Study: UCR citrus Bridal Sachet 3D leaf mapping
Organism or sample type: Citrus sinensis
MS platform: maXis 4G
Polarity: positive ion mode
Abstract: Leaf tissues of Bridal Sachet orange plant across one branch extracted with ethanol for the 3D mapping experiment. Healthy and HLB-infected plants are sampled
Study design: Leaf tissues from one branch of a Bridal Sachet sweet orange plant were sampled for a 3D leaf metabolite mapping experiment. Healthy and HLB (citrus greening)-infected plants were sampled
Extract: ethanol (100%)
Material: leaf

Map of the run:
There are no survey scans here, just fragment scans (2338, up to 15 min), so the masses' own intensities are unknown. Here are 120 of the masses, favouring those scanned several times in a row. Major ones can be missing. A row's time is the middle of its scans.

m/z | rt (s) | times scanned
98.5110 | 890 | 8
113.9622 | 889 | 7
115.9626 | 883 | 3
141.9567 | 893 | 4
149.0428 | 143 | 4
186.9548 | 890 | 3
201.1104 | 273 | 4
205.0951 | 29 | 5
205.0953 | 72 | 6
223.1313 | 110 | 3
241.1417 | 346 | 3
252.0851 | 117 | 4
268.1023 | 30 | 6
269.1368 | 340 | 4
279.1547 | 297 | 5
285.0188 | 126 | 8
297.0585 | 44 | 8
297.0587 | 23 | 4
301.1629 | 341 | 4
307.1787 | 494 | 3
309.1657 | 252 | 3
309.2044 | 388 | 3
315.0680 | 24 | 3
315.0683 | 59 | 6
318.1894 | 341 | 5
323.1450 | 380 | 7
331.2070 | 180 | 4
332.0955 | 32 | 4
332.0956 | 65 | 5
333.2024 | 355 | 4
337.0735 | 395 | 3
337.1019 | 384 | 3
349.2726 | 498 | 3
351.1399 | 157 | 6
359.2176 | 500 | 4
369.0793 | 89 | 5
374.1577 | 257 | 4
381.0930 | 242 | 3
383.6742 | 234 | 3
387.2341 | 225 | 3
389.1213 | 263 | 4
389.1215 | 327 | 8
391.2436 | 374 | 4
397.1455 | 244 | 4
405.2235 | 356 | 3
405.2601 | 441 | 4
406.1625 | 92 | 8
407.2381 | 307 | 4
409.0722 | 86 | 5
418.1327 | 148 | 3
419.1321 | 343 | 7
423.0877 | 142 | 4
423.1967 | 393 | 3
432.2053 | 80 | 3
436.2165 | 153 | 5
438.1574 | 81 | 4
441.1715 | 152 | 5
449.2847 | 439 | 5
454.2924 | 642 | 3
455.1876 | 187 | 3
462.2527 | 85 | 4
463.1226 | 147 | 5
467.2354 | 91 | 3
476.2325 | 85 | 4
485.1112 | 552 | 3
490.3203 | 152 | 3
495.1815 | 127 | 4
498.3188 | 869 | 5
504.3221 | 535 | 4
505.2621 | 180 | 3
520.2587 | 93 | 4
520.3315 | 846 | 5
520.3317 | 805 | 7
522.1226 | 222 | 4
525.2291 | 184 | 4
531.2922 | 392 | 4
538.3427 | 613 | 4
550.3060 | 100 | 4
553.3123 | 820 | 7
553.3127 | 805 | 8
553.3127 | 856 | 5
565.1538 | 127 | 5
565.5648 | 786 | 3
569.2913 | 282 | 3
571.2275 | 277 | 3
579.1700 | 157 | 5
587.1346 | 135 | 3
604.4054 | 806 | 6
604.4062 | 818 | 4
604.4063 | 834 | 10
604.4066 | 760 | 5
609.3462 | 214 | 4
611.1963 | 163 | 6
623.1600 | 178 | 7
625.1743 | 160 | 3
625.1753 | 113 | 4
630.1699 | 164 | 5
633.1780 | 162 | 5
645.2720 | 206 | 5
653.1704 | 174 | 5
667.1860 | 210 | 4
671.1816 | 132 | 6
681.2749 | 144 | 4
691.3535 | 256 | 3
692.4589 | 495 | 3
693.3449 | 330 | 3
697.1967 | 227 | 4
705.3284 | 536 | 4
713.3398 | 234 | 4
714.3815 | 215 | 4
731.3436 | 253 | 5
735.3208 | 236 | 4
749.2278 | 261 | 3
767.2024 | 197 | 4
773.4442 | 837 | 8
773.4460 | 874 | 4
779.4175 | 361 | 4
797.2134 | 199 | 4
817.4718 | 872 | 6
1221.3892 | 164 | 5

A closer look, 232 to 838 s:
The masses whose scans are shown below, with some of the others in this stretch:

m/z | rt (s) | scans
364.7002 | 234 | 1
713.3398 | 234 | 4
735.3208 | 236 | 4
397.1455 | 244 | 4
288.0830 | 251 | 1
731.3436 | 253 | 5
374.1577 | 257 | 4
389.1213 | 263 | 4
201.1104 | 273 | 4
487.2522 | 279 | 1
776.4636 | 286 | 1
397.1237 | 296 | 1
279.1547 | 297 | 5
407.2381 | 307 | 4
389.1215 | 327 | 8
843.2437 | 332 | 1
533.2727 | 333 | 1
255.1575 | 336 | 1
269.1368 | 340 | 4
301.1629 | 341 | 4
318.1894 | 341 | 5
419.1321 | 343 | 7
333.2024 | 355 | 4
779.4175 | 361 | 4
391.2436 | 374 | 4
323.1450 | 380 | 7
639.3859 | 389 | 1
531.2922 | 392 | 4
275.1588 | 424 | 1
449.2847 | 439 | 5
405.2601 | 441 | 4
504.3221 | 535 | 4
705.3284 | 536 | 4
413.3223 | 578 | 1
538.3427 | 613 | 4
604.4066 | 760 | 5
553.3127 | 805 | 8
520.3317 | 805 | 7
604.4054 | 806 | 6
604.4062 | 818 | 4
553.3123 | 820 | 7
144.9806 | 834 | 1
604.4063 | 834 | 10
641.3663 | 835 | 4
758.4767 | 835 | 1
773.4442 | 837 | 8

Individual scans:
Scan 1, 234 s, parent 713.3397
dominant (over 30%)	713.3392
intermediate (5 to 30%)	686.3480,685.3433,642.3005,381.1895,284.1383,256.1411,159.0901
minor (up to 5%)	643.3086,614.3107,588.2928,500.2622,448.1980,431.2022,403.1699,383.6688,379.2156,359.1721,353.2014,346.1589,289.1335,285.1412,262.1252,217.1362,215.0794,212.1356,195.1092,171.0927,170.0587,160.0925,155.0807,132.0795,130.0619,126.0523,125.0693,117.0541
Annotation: C37H45N8O7+; most likely C37H44N8O7 as [M+H]+. No structure assigned.
Ranked candidates for C37H44N8O7 [M+H]+: CC1NC(=O)CNC(=O)CNC(=O)C(Cc2ccccc2)NC(=O)C(Cc2c[nH]c3ccccc23)NC(=O)C2CCCN2C(=O)C2CCCN2C1=O (in silico), p=0.21; none of these, p=0.79
Peak formulas, by exact mass: 713.3392: precursor; 685.3433: C36H45N8O6+ (loss of CO); 642.3005: C34H40N7O6+ (loss of C3H5NO); 614.3107: C33H40N7O5+ (loss of C4H5NO2); 284.1383: C16H18N3O2+; 212.1356: C5H18N5O4+; 171.0927: C11H11N2+; 170.0587: C11H8NO+; 159.0901: C10H11N2+; 155.0807: C7H11N2O2+; 132.0795: C9H10N+; 117.0541: C5H9O3+

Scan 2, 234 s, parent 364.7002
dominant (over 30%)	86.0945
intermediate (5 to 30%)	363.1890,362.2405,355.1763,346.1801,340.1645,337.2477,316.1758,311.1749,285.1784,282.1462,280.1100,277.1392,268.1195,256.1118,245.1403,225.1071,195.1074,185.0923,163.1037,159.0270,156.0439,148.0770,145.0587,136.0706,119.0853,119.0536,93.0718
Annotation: Low-mass fragments fit 145.0587 C5H9N2O3+, 119.0853 C9H11+, 86.0945 C5H12N+.

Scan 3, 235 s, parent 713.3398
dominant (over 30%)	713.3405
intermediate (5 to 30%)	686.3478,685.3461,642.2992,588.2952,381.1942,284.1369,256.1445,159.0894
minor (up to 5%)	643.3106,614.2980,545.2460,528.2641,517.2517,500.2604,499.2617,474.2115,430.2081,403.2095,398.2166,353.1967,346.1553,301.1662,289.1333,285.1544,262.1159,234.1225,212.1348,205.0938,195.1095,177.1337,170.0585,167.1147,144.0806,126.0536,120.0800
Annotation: C37H45N8O7+; most likely C37H44N8O7 as [M+H]+. No structure assigned. Class: Carboxylic acids and derivatives.
Ranked candidates for C37H44N8O7 [M+H]+: CC1NC(=O)CNC(=O)CNC(=O)C(Cc2ccccc2)NC(=O)C(Cc2c[nH]c3ccccc23)NC(=O)C2CCCN2C(=O)C2CCCN2C1=O (in silico), p=0.21; none of these, p=0.79
Peak formulas, by exact mass: 713.3405: precursor; 685.3461: C36H45N8O6+ (loss of CO); 642.2992: C34H40N7O6+ (loss of C3H5NO); 614.2980: C34H40N5O6+ (loss of C3H5N3O); 256.1445: C15H18N3O+; 234.1225: C12H16N3O2+; 212.1348: C5H18N5O4+; 177.1337: C6H17N4O2+; 170.0585: C11H8NO+; 167.1147: C4H15N4O3+; 144.0806: C10H10N+; 126.0536: C6H8NO2+; 120.0800: C8H10N+

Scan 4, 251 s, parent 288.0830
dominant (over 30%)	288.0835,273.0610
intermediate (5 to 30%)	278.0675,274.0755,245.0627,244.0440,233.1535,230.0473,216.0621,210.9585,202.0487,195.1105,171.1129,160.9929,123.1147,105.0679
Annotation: Candidate ion formulas, none certain: C8H19NO8P+ 0.10.

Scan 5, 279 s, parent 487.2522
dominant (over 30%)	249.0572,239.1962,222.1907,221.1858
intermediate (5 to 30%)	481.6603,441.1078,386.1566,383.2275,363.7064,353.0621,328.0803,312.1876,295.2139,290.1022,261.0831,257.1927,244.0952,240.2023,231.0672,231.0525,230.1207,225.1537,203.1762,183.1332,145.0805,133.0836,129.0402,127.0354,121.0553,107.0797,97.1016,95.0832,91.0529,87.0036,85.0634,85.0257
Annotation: Low-mass fragments fit 107.0797 C3H11N2O2+, 97.1016 C7H13+.

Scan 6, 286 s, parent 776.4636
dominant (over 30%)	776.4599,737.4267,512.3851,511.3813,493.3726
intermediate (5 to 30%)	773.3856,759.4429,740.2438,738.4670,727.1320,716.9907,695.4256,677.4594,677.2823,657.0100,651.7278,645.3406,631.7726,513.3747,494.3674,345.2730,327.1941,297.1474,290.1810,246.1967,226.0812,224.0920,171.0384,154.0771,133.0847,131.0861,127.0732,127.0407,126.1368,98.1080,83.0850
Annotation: Low-mass fragments fit 171.0384 C6H7N2O4+, 83.0850 C6H11+.

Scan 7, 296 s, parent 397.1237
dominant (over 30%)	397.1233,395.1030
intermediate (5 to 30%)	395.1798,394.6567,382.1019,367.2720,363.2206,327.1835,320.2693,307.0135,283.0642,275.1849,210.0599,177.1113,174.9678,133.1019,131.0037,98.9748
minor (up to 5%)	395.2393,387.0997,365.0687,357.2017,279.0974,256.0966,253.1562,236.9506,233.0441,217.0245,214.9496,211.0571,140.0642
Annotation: Tentative composition C20H22NaO7+. This scan alone may not settle the call.

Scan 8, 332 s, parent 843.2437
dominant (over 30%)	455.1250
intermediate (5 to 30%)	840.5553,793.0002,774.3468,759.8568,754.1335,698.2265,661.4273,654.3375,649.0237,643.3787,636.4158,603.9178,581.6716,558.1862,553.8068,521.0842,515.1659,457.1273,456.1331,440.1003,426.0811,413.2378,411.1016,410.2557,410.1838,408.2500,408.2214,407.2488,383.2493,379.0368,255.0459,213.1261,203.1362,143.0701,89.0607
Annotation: Low-mass fragments fit 89.0607 C4H9O2+.

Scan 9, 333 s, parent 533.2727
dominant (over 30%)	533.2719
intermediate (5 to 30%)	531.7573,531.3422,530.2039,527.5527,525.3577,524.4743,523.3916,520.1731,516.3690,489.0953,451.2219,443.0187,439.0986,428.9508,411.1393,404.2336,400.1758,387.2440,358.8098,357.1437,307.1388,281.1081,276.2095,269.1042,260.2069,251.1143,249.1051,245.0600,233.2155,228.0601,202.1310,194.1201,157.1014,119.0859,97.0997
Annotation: Low-mass fragments fit 157.1014 C12H13+, 119.0859 C9H11+, 97.0997 C7H13+.

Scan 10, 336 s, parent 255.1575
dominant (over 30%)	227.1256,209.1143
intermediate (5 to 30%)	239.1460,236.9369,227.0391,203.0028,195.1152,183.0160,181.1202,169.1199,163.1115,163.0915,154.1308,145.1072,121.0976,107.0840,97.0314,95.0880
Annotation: Tentative composition C14H23O4+. This scan alone may not settle the call. Much of the strong signal is not assigned to this ion.

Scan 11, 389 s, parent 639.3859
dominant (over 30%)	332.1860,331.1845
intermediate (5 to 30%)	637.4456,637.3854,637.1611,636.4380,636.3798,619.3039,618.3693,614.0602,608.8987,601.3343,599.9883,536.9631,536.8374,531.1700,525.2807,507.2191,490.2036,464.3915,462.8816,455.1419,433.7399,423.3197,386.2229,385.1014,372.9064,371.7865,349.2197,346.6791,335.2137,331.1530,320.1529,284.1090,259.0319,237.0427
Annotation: Tentative composition C36H56NaO8+. Much of the strong signal is not assigned to this ion.

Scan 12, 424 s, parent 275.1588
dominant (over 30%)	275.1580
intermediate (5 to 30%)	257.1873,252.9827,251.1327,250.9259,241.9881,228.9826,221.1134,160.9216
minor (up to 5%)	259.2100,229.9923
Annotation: Tentative composition C15H24NaO3+. Another ion of the same compound would help confirm this.

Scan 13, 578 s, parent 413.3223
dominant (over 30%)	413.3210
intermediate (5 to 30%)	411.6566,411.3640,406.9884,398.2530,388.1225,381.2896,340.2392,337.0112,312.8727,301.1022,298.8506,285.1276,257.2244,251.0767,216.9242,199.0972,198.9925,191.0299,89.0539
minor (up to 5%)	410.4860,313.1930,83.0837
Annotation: Composition C22H46NaO5+; not identified further. Another ion of the same compound would help confirm this.

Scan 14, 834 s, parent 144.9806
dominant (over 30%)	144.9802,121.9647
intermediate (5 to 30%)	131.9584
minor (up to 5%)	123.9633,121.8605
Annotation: Reads as inorganic or metal-containing ion. This scan alone may not settle the call.

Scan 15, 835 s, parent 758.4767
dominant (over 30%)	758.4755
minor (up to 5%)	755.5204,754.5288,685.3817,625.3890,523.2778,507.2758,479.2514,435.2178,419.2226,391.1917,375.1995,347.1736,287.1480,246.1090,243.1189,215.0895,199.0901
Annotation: Tentative composition C32H72NO18+. Another ion of the same compound would help confirm this.

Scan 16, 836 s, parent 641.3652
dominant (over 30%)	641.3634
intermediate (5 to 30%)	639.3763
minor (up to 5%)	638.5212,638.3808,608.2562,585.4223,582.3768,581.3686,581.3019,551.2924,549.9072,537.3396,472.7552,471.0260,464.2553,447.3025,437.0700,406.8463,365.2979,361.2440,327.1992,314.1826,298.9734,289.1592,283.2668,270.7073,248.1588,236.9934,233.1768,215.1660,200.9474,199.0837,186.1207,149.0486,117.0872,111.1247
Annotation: Composition C32H58KO10+; not identified further. Another ion of the same compound would help confirm this.

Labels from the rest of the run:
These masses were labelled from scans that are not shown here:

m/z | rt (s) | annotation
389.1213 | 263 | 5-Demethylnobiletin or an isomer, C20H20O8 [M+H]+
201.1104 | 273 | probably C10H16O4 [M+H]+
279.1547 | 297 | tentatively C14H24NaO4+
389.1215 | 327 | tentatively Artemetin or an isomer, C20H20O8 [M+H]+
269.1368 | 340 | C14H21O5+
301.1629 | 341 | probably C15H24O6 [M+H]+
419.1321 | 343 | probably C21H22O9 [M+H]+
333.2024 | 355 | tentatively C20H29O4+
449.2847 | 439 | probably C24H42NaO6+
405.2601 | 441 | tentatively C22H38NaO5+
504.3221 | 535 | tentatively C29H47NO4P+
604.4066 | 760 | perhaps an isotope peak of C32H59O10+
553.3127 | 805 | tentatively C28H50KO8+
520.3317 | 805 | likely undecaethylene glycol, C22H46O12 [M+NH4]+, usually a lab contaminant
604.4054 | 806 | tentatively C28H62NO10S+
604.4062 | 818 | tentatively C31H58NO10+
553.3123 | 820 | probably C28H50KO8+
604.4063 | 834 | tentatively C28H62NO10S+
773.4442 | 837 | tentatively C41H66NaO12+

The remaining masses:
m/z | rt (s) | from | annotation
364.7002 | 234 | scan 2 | no label
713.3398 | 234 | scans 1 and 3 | probably C37H44N8O7 [M+H]+
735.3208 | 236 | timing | probably [M+Na]+ of the molecule that gives 713.3398 (C37H44N8O7)
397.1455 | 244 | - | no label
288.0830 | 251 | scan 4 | no label
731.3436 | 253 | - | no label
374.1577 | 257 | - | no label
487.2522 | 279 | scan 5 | no label
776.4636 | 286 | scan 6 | no label
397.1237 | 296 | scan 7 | tentatively C20H22NaO7+
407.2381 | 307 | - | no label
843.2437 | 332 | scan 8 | no label
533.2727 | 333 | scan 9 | no label
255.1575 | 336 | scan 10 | tentatively C14H23O4+ (the spectrum may be mixed)
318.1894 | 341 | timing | probably [M+NH4]+ of the molecule that gives 301.1629 (C15H24O6)
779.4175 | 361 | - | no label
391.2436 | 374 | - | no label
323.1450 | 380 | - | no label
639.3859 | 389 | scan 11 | tentatively C36H56NaO8+ (the spectrum may be mixed)
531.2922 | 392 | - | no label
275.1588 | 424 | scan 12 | tentatively C15H24NaO3+
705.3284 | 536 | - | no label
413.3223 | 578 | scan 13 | probably C22H46NaO5+
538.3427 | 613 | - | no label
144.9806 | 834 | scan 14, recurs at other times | probably an inorganic or metal-containing ion (perhaps background, or a peak's tail)
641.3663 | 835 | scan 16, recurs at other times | probably C32H58KO10+ (perhaps background, or a peak's tail)
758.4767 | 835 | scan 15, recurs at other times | tentatively C32H72NO18+ (perhaps background, or a peak's tail)

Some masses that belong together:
- At 234 s, 2 masses probably come from one molecule, C37H44N8O7: 713.3398 [M+H]+ and 735.3208 [M+Na]+.
- At 341 s, 2 masses probably come from one molecule, C15H24O6: 301.1629 [M+H]+ and 318.1894 [M+NH4]+.